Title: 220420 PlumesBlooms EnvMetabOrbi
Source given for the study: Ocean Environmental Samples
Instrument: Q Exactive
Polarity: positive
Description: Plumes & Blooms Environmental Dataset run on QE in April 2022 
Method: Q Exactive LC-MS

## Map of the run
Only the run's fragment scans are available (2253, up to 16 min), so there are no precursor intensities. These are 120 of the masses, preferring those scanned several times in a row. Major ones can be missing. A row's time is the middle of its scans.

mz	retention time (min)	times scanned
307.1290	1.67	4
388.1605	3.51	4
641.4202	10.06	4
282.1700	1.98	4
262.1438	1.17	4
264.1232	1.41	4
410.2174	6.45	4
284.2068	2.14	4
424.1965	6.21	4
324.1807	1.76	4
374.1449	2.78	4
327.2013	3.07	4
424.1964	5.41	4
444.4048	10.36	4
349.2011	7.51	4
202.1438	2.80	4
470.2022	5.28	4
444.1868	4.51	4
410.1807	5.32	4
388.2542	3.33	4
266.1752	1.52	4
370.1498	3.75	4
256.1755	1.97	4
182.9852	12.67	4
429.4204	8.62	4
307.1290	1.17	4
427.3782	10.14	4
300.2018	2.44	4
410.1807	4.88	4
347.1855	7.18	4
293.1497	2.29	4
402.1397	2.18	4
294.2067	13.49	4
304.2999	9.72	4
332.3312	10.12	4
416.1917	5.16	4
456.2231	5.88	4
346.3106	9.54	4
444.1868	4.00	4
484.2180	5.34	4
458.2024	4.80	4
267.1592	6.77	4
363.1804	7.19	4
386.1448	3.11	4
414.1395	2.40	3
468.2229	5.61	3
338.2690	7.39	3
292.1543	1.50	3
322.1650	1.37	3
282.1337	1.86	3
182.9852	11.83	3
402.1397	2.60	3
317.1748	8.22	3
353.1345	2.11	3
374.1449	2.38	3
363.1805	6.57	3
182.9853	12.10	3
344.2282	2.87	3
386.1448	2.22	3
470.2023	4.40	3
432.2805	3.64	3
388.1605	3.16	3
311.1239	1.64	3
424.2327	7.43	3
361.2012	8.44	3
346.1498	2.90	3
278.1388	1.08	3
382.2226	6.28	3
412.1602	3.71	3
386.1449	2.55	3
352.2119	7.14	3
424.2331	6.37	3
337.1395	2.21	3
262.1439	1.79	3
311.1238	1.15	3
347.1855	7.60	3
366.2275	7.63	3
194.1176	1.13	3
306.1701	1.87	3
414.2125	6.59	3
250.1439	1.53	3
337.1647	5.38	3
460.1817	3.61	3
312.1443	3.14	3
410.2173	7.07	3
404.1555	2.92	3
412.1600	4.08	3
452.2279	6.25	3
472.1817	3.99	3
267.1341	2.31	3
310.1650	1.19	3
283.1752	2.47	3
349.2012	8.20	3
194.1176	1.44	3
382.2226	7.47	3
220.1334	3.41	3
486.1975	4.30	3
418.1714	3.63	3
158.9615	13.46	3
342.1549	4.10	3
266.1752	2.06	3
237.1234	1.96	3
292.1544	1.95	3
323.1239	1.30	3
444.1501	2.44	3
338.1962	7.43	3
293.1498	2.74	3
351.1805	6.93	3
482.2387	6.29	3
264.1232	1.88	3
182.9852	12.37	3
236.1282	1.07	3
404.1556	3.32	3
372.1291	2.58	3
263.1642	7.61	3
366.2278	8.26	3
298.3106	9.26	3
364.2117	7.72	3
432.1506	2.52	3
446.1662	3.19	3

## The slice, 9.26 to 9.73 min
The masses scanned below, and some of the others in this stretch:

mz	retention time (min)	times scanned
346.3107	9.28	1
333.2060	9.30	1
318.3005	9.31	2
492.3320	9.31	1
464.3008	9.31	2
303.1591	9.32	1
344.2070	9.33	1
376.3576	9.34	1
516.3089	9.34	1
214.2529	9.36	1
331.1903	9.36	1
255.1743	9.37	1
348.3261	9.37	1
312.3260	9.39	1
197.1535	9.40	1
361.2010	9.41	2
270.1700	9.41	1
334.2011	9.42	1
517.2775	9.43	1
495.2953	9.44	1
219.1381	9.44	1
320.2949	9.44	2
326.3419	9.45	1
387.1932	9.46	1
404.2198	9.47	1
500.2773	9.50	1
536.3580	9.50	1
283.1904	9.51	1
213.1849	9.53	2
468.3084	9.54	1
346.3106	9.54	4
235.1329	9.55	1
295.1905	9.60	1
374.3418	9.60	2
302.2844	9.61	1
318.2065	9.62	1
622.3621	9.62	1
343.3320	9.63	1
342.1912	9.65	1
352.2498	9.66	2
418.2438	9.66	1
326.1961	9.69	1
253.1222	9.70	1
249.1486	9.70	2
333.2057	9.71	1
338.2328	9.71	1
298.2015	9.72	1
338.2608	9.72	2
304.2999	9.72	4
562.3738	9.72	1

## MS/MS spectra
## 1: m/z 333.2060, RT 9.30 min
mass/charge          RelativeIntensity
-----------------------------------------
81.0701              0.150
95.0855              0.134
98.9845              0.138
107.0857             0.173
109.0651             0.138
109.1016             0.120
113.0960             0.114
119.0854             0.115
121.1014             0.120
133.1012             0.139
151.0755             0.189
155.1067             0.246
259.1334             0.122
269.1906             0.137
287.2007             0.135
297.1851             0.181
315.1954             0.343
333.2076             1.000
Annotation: Ion formula C20H29O4+; adduct and structure open.
Assigned peaks: 333.2076 = C20H29O4+ precursor; 315.1954 = C20H27O3+ (H2O lost); 297.1851 = C20H25O2+ (2 H2O lost); 287.2007 = C19H27O2+ (CH2O2 lost); 269.1906 = C19H25O+ (CH2O2 + H2O lost); 259.1334 = C16H19O3+ (C4H10O lost); 155.1067 = C9H15O2+ (C11H14O2 lost); 151.0755 = C9H11O2+ (C11H18O2 lost); 133.1012 = C10H13+; 121.1014 = C9H13+; 119.0854 = C9H11+; 113.0960 = C7H13O+; 109.1016 = C8H13+; 109.0651 = C7H9O+; 107.0857 = C8H11+; 95.0855 = C7H11+; 81.0701 = C6H9+

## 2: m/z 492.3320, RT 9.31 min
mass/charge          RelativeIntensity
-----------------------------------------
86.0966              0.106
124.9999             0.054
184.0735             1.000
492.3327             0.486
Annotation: Small ions: 86.0966 C5H12N+. Tentative formulas, best first: C28H46NO6+ 0.81.

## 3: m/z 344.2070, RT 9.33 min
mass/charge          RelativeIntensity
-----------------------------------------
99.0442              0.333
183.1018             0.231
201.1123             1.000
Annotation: Ion formula C17H30NO6+; adduct and structure open.
Assigned peaks: 201.1123 = C10H17O4+ (C7H13NO2 lost); 183.1018 = C10H15O3+ (C7H15NO3 lost); 99.0442 = C5H7O2+

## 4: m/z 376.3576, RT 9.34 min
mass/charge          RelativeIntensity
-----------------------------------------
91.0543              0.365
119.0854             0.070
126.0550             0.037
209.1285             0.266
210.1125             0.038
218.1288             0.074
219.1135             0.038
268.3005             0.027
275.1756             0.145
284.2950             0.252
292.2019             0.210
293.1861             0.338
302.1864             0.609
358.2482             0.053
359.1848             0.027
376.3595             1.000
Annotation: Ion formula C25H46NO+; adduct and structure open.

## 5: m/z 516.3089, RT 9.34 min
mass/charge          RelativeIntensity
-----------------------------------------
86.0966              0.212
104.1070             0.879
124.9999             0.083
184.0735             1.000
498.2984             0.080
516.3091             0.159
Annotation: Lipid: LPC 18:4 (C26H46NO7P, [M+H]+).
Assigned peaks: 516.3091 = C26H47NO7P+ precursor; 498.2984 = C26H45NO6P+ (H2O lost); 184.0735 = C5H15NO4P+; 124.9999 = C2H6O4P+; 104.1070 = C5H14NO+; 86.0966 = C5H12N+

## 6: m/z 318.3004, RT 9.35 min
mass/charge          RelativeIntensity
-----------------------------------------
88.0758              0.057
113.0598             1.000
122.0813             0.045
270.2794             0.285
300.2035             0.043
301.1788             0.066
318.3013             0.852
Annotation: Ion formula probably C18H40NO3+.
Assigned peaks: 318.3013 = C18H40NO3+ precursor; 270.2794 = C17H36NO+ (CH4O2 lost); 122.0813 = C4H12NO3+ (C14H28 lost); 113.0598 = C6H9O2+; 88.0758 = C4H10NO+

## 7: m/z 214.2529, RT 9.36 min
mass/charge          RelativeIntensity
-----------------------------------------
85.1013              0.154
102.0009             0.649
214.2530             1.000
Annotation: Ion formula C14H32N+; adduct and structure open.

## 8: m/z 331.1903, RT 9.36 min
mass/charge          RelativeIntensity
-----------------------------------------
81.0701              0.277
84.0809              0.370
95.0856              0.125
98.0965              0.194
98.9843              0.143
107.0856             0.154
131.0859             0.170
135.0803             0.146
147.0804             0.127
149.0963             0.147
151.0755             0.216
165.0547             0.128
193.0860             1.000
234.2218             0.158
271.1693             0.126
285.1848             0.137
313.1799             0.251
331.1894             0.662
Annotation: Losses from the precursor: H2O to 313.1799, CH2O2 to 285.1848, C2H4O2 to 271.1693. Small ions: 151.0755 C9H11O2+, 149.0963 C10H13O+, 135.0803 C9H11O+, 131.0859 C10H11+, 107.0856 C8H11+, 98.0965 C6H12N+, 95.0856 C7H11+, 84.0809 C5H10N+, 81.0701 C6H9+.

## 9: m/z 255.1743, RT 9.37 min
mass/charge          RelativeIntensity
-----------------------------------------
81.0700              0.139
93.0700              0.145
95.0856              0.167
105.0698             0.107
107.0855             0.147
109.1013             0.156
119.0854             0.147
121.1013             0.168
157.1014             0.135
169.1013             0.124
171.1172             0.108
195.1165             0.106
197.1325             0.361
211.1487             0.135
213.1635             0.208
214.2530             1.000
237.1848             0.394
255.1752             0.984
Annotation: Ion formula C18H23O+; adduct and structure open.
Assigned peaks: 255.1752 = C18H23O+ precursor; 213.1635 = C16H21+ (C2H2O lost); 211.1487 = C16H19+ (C2H4O lost); 197.1325 = C15H17+ (C3H6O lost); 195.1165 = C15H15+ (C3H8O lost); 171.1172 = C13H15+ (C5H8O lost); 169.1013 = C13H13+ (C5H10O lost); 157.1014 = C12H13+ (C6H10O lost); 121.1013 = C9H13+ (C9H10O lost); 119.0854 = C9H11+ (C9H12O lost); 109.1013 = C8H13+ (C10H10O lost); 107.0855 = C8H11+ (C10H12O lost); 105.0698 = C8H9+ (C10H14O lost); 95.0856 = C7H11+ (C11H12O lost); 93.0700 = C7H9+ (C11H14O lost); 81.0700 = C6H9+ (C12H14O lost)

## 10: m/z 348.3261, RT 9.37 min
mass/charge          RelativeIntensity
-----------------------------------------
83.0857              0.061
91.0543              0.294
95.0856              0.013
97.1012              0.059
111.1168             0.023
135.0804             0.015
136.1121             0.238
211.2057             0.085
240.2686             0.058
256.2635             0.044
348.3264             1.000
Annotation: Ion formula C23H42NO+; adduct and structure open. Class: Benzene and substituted derivatives.
Assigned peaks: 348.3264 = C23H42NO+ precursor; 256.2635 = C16H34NO+ (C7H8 lost); 240.2686 = C16H34N+ (C7H8O lost); 211.2057 = C14H27O+ (C9H15N lost); 136.1121 = C9H14N+; 135.0804 = C9H11O+; 111.1168 = C8H15+; 97.1012 = C7H13+; 95.0856 = C7H11+; 91.0543 = C7H7+; 83.0857 = C6H11+

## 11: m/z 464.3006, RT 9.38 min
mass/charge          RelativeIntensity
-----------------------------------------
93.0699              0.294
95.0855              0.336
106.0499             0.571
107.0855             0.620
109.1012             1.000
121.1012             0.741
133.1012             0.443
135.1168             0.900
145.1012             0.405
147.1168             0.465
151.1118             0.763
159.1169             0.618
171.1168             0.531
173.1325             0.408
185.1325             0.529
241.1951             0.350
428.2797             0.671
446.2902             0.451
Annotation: Ion formula C26H42NO6+; adduct and structure open.
Assigned peaks: 446.2902 = C26H40NO5+ (H2O lost); 428.2797 = C26H38NO4+ (2 H2O lost); 241.1951 = C18H25+; 185.1325 = C14H17+; 173.1325 = C13H17+; 171.1168 = C13H15+; 159.1169 = C12H15+; 151.1118 = C10H15O+; 147.1168 = C11H15+; 145.1012 = C11H13+; 135.1168 = C10H15+; 133.1012 = C10H13+; 121.1012 = C9H13+; 109.1012 = C8H13+; 107.0855 = C8H11+; 106.0499 = C3H8NO3+; 95.0855 = C7H11+; 93.0699 = C7H9+

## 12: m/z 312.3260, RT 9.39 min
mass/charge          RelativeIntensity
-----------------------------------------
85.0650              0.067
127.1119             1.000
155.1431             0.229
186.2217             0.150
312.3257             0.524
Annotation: Ion formula C20H42NO+; adduct and structure open. Possibly formed in the source.
Assigned peaks: 312.3257 = C20H42NO+ precursor; 186.2217 = C12H28N+ (C8H14O lost); 155.1431 = C10H19O+ (C10H23N lost); 127.1119 = C8H15O+ (C12H27N lost); 85.0650 = C5H9O+

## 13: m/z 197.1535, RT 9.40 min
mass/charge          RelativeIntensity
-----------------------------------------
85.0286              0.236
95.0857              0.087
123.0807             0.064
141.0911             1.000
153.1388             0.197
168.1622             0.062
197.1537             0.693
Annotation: Ion C12H21O2+, likely [M+H]+ of C12H20O2; structure open.
Assigned peaks: 197.1537 = C12H21O2+ precursor; 141.0911 = C8H13O2+ (C4H8 lost); 123.0807 = C8H11O+ (C4H10O lost); 95.0857 = C7H11+ (C5H10O2 lost); 85.0286 = C4H5O2+ (C8H16 lost)

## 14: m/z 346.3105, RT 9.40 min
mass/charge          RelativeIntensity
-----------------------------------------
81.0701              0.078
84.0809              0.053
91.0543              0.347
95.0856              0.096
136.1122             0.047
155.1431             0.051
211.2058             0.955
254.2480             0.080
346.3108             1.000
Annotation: Ion C23H40NO+, likely [M]+ of C23H40NO; structure open. Class: Benzene and substituted derivatives.
Assigned peaks: 346.3108 = C23H40NO+ precursor; 254.2480 = C16H32NO+ (C7H8 lost); 211.2058 = C14H27O+ (C9H13N lost); 155.1431 = C10H19O+ (C13H21N lost); 136.1122 = C9H14N+; 95.0856 = C7H11+; 91.0543 = C7H7+; 84.0809 = C5H10N+; 81.0701 = C6H9+
Chance of each structure for C23H40NO [M]+: 0.17 CCCCCCCCCCC(=O)CCC[N+](C)(C)Cc1ccccc1 (in silico); 0.83 not listed

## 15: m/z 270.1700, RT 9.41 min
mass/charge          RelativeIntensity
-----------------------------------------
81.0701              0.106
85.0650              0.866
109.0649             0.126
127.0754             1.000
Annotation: Ion formula probably C14H24NO4+. Another ion of the same compound would help confirm this.
Assigned peaks: 127.0754 = C7H11O2+ (C7H13NO2 lost); 109.0649 = C7H9O+ (C7H15NO3 lost); 85.0650 = C5H9O+ (C9H15NO3 lost); 81.0701 = C6H9+ (C8H15NO4 lost)

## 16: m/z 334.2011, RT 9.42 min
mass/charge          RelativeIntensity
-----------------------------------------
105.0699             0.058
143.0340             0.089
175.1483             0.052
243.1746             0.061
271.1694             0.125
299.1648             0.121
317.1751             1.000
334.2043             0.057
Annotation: Ion C19H28NO4+, likely [M+NH4]+ of C19H24O4; structure open.
Assigned peaks: 334.2043 = C19H28NO4+ precursor; 317.1751 = C19H25O4+ (NH3 lost); 299.1648 = C19H23O3+ (H2O + NH3 lost); 271.1694 = C18H23O2+ (CH5NO2 lost); 243.1746 = C17H23O+ (C2H5NO3 lost); 175.1483 = C13H19+ (C6H9NO4 lost); 143.0340 = C6H7O4+ (C13H21N lost); 105.0699 = C8H9+

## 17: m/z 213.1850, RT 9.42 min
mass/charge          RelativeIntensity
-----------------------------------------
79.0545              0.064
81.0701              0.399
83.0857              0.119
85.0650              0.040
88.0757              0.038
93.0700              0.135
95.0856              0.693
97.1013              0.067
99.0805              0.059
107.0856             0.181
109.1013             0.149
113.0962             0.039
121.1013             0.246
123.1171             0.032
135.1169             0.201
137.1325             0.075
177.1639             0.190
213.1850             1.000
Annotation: Ion C13H25O2+, likely [M+H]+ of C13H24O2; structure open.
Assigned peaks: 213.1850 = C13H25O2+ precursor; 177.1639 = C13H21+ (2 H2O lost); 137.1325 = C10H17+ (C3H8O2 lost); 135.1169 = C10H15+; 123.1171 = C9H15+ (C4H10O2 lost); 113.0962 = C7H13O+ (C6H12O lost); 109.1013 = C8H13+ (C5H12O2 lost); 107.0856 = C8H11+; 99.0805 = C6H11O+ (C7H14O lost); 97.1013 = C7H13+ (C6H12O2 lost); 95.0856 = C7H11+ (C6H14O2 lost); 93.0700 = C7H9+; 85.0650 = C5H9O+ (C8H16O lost); 83.0857 = C6H11+ (C7H14O2 lost); 81.0701 = C6H9+ (C7H16O2 lost); 79.0545 = C6H7+

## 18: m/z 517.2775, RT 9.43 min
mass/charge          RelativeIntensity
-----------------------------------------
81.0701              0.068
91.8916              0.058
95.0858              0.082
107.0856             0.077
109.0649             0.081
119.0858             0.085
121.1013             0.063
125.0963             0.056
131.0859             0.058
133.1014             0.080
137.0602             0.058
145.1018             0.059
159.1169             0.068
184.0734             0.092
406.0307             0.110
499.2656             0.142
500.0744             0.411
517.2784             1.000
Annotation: Ion formula C27H42NaO8+; adduct and structure open. Another ion of the same compound would help confirm this.
Assigned peaks: 517.2784 = C27H42NaO8+ precursor; 499.2656 = C27H40NaO7+ (H2O lost); 159.1169 = C12H15+; 145.1018 = C11H13+; 137.0602 = C8H9O2+; 133.1014 = C10H13+; 131.0859 = C10H11+; 125.0963 = C8H13O+; 121.1013 = C9H13+; 119.0858 = C9H11+; 109.0649 = C7H9O+; 107.0856 = C8H11+; 95.0858 = C7H11+; 81.0701 = C6H9+

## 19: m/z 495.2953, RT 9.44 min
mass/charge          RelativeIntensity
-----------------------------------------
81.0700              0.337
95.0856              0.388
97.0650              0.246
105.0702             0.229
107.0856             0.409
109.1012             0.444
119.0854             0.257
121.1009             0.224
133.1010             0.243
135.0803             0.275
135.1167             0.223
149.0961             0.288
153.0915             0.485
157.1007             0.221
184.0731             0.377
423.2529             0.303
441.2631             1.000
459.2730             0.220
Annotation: Losses from the precursor: 3 H2O to 441.2631. Tentative formulas, best first: C27H43O8+ 0.88. Assuming C27H43O8+: assigned product ions: 459.2730 C27H39O6+, 441.2631 C27H37O5+, 423.2529 C27H35O4+, 157.1007 C12H13+, 153.0915 C9H13O2+, 149.0961 C10H13O+, 135.1167 C10H15+, 135.0803 C9H11O+, 133.1010 C10H13+, 121.1009 C9H13+, 119.0854 C9H11+, 109.1012 C8H13+, 107.0856 C8H11+, 105.0702 C8H9+, 97.0650 C6H9O+, 95.0856 C7H11+, 81.0700 C6H9+.

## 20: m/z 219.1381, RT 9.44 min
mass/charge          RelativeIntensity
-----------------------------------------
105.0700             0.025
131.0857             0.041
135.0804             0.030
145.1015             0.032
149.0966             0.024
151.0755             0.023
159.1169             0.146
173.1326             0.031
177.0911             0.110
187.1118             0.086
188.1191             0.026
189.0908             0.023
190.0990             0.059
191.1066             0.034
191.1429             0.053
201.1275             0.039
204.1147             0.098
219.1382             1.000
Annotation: Ion formula C14H19O2+; adduct and structure open.
Assigned peaks: 219.1382 = C14H19O2+ precursor; 204.1147 = C13H16O2+•; 201.1275 = C14H17O+ (H2O lost); 191.1429 = C13H19O+ (CO lost); 191.1066 = C12H15O2+ (C2H4 lost); 190.0990 = C12H14O2+•; 189.0908 = C12H13O2+ (C2H6 lost); 188.1191 = C13H16O+•; 187.1118 = C13H15O+ (CH4O lost); 177.0911 = C11H13O2+ (C3H6 lost); 173.1326 = C13H17+ (CH2O2 lost); 159.1169 = C12H15+ (C2H4O2 lost); 151.0755 = C9H11O2+ (C5H8 lost); 149.0966 = C10H13O+ (C4H6O lost); 145.1015 = C11H13+ (C3H6O2 lost); 135.0804 = C9H11O+ (C5H8O lost); 131.0857 = C10H11+ (C4H8O2 lost); 105.0700 = C8H9+ (C6H10O2 lost)

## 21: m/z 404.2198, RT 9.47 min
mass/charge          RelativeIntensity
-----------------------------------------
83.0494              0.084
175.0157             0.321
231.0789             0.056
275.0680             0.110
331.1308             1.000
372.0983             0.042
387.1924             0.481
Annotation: Likely metal adduct ion.

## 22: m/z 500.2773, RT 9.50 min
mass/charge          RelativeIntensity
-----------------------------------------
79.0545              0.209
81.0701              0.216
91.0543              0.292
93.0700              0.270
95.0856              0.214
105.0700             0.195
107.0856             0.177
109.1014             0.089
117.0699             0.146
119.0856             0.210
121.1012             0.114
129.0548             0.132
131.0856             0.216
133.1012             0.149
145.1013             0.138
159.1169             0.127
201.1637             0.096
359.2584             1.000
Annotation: Lipid: LPE 20:5 (C25H42NO7P, [M+H]+).
Assigned peaks: 359.2584 = C23H35O3+ (C2H8NO4P lost); 201.1637 = C15H21+; 159.1169 = C12H15+; 145.1013 = C11H13+; 133.1012 = C10H13+; 131.0856 = C10H11+; 129.0548 = C6H9O3+; 121.1012 = C9H13+; 119.0856 = C9H11+; 117.0699 = C9H9+; 109.1014 = C8H13+; 107.0856 = C8H11+; 105.0700 = C8H9+; 95.0856 = C7H11+; 93.0700 = C7H9+; 91.0543 = C7H7+; 81.0701 = C6H9+; 79.0545 = C6H7+

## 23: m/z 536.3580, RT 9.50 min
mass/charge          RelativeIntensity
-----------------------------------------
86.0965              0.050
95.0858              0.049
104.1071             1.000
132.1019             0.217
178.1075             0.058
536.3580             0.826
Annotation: Likely LDGCC 20:5, CCC=CCC=CCC=CCC=CCC=CCCCC(=O)OCC(O)COC(OCC[N+](C)(C)C)C(=O)[O-] or a close isomer (C30H49NO7, [M+H]+).
Assigned peaks: 536.3580 = C30H50NO7+ precursor; 178.1075 = C7H16NO4+; 132.1019 = C6H14NO2+; 104.1071 = C5H14NO+; 95.0858 = C7H11+; 86.0965 = C5H12N+
Chance of each structure for C30H49NO7 [M+H]+: 0.23 LDGCC 20:5, CCC=CCC=CCC=CCC=CCC=CCCCC(=O)OCC(O)COC(OCC[N+](C)(C)C)C(=O)[O-]; 0.77 not listed

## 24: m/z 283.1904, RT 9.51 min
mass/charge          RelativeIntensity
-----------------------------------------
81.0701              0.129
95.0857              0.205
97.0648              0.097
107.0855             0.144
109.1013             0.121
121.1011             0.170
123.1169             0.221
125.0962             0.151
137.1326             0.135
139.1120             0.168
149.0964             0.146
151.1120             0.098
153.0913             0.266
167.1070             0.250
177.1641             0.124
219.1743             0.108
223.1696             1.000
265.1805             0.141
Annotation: Ion C16H27O4+, likely [M+H]+ of C16H26O4; structure open.
Assigned peaks: 265.1805 = C16H25O3+ (H2O lost); 223.1696 = C14H23O2+ (C2H4O2 lost); 219.1743 = C15H23O+ (CH2O2 + H2O lost); 177.1641 = C13H21+ (C3H6O4 lost); 167.1070 = C10H15O2+ (C6H12O2 lost); 153.0913 = C9H13O2+ (C7H14O2 lost); 151.1120 = C10H15O+ (C6H12O3 lost); 149.0964 = C10H13O+ (C6H14O3 lost); 139.1120 = C9H15O+ (C7H12O3 lost); 137.1326 = C10H17+ (C6H10O4 lost); 125.0962 = C8H13O+ (C8H14O3 lost); 123.1169 = C9H15+ (C7H12O4 lost); 121.1011 = C9H13+ (C7H14O4 lost); 109.1013 = C8H13+ (C8H14O4 lost); 107.0855 = C8H11+ (C8H16O4 lost); 97.0648 = C6H9O+ (C10H18O3 lost); 95.0857 = C7H11+ (C9H16O4 lost); 81.0701 = C6H9+

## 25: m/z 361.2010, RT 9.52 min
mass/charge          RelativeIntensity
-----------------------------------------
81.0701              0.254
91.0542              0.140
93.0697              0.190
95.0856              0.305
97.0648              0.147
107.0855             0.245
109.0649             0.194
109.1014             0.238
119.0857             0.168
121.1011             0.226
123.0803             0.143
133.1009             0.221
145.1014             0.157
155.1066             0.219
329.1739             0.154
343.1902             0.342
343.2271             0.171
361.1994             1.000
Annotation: Ion formula C21H29O5+; adduct and structure open.
Assigned peaks: 361.1994 = C21H29O5+ precursor; 343.1902 = C21H27O4+ (H2O lost); 155.1066 = C9H15O2+; 145.1014 = C11H13+; 133.1009 = C10H13+; 123.0803 = C8H11O+; 121.1011 = C9H13+; 119.0857 = C9H11+; 109.1014 = C8H13+; 109.0649 = C7H9O+; 107.0855 = C8H11+; 97.0648 = C6H9O+; 95.0856 = C7H11+; 93.0697 = C7H9+; 91.0542 = C7H7+; 81.0701 = C6H9+

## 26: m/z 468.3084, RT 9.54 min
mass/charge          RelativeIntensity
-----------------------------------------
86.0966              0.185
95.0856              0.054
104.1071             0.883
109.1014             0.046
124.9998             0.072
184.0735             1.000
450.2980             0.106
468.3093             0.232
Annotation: Fragments are those of a lysophosphatidylcholine. Mass fits LPC 14:0, C22H46NO7P, as [M+H]+. The spectrum gives chain length, not branching or attachment site.
Assigned peaks: 468.3093 = C22H47NO7P+ precursor; 450.2980 = C22H45NO6P+ (H2O lost); 184.0735 = C5H15NO4P+; 124.9998 = C2H6O4P+; 109.1014 = C8H13+; 104.1071 = C5H14NO+; 95.0856 = C7H11+; 86.0966 = C5H12N+

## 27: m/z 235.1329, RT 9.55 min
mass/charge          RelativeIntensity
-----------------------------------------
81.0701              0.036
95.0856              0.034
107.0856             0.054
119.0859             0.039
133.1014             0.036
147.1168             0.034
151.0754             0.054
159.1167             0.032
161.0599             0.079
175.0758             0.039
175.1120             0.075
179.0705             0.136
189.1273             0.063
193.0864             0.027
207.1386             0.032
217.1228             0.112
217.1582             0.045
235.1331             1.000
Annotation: Ion formula C14H19O3+; adduct and structure open.
Assigned peaks: 235.1331 = C14H19O3+ precursor; 217.1228 = C14H17O2+ (H2O lost); 207.1386 = C13H19O2+ (CO lost); 193.0864 = C11H13O3+ (C3H6 lost); 189.1273 = C13H17O+ (CH2O2 lost); 179.0705 = C10H11O3+ (C4H8 lost); 175.1120 = C12H15O+ (C2H4O2 lost); 175.0758 = C11H11O2+ (C3H8O lost); 161.0599 = C10H9O2+ (C4H10O lost); 159.1167 = C12H15+ (C2H4O3 lost); 151.0754 = C9H11O2+ (C5H8O lost); 147.1168 = C11H15+ (C3H4O3 lost); 133.1014 = C10H13+ (C4H6O3 lost); 119.0859 = C9H11+ (C5H8O3 lost); 107.0856 = C8H11+ (C6H8O3 lost); 95.0856 = C7H11+ (C7H8O3 lost); 81.0701 = C6H9+ (C8H10O3 lost)

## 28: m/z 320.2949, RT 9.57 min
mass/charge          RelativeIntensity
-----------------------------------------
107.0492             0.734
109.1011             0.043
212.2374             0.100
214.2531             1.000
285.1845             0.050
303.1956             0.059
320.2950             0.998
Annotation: Ion formula C21H38NO+; adduct and structure open.
Assigned peaks: 320.2950 = C21H38NO+ precursor; 214.2531 = C14H32N+ (C7H6O lost); 212.2374 = C14H30N+ (C7H8O lost); 109.1011 = C8H13+; 107.0492 = C7H7O+

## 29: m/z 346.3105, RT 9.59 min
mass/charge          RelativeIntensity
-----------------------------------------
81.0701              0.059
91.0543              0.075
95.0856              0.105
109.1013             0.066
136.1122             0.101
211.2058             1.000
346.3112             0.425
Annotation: Ion C23H40NO+, likely [M]+ of C23H40NO; structure open. Class: Benzene and substituted derivatives.
Assigned peaks: 346.3112 = C23H40NO+ precursor; 211.2058 = C14H27O+ (C9H13N lost); 136.1122 = C9H14N+; 109.1013 = C8H13+; 95.0856 = C7H11+; 91.0543 = C7H7+; 81.0701 = C6H9+
Chance of each structure for C23H40NO [M]+: 0.17 CCCCCCCCCCC(=O)CCC[N+](C)(C)Cc1ccccc1 (in silico); 0.83 not listed

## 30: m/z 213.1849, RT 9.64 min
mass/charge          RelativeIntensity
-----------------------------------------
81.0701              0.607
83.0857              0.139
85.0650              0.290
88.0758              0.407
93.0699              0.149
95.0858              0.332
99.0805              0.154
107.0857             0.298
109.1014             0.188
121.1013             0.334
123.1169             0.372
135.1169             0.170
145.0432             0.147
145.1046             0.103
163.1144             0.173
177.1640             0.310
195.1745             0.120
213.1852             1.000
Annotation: Ion C13H25O2+, likely [M+H]+ of C13H24O2; structure open.
Assigned peaks: 213.1852 = C13H25O2+ precursor; 195.1745 = C13H23O+ (H2O lost); 177.1640 = C13H21+ (2 H2O lost); 135.1169 = C10H15+; 123.1169 = C9H15+ (C4H10O2 lost); 109.1014 = C8H13+ (C5H12O2 lost); 107.0857 = C8H11+; 99.0805 = C6H11O+ (C7H14O lost); 95.0858 = C7H11+ (C6H14O2 lost); 93.0699 = C7H9+; 85.0650 = C5H9O+ (C8H16O lost); 83.0857 = C6H11+ (C7H14O2 lost); 81.0701 = C6H9+ (C7H16O2 lost)

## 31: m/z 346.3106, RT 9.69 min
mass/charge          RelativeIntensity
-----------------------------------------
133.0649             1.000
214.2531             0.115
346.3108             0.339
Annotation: Ion formula C23H40NO+; adduct and structure open.
Assigned peaks: 346.3108 = C23H40NO+ precursor; 214.2531 = C14H32N+ (C9H8O lost); 133.0649 = C9H9O+

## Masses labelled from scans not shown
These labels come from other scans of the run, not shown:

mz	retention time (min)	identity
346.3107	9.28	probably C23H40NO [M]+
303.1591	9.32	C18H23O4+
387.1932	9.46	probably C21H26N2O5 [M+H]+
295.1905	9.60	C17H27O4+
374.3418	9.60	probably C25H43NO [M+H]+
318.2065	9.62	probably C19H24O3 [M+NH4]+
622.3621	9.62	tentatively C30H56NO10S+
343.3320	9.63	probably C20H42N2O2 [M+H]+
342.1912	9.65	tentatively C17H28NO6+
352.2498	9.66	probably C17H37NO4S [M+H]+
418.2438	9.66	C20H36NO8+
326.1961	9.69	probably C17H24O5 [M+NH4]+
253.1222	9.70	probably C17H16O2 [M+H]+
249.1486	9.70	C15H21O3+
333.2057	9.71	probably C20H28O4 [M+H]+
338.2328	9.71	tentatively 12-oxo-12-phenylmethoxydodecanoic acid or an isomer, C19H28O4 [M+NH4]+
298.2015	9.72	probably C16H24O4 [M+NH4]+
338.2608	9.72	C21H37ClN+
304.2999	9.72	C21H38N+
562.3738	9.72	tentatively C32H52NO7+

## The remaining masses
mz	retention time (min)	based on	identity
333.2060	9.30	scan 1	C20H29O4+
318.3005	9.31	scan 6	tentatively C18H40NO3+
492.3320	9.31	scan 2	unknown
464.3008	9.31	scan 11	C26H42NO6+
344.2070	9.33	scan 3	C17H30NO6+
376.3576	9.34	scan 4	probably C25H46NO+
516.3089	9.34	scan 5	LPC 18:4, C26H46NO7P [M+H]+
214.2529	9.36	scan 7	probably C14H32N+
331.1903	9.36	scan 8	unknown
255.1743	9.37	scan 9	C18H23O+
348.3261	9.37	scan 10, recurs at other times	C23H42NO+ (perhaps background, or a peak's tail)
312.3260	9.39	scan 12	C20H42NO+
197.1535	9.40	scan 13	probably C12H20O2 [M+H]+
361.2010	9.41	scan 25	C21H29O5+
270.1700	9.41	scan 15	tentatively C14H24NO4+
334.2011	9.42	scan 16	probably C19H24O4 [M+NH4]+
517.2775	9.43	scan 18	probably C27H42NaO8+
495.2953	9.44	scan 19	unknown
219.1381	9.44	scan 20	C14H19O2+
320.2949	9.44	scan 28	C21H38NO+
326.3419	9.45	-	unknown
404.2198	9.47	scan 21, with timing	probably [M+NH4]+ of the molecule that gives 387.1932 (C21H26N2O5)
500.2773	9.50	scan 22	LPE 20:5, C25H42NO7P [M+H]+
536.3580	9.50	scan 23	likely LDGCC 20:5 or an isomer, C30H49NO7 [M+H]+
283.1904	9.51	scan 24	probably C16H26O4 [M+H]+
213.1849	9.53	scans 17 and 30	probably C13H24O2 [M+H]+
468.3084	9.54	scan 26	LPC 14:0, C22H46NO7P [M+H]+
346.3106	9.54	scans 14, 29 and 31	probably C23H40NO [M]+
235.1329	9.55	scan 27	C14H19O3+
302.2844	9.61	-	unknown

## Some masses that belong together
- At 9.46 min, 2 masses probably come from one molecule, C21H26N2O5: 387.1932 [M+H]+ and 404.2198 [M+NH4]+.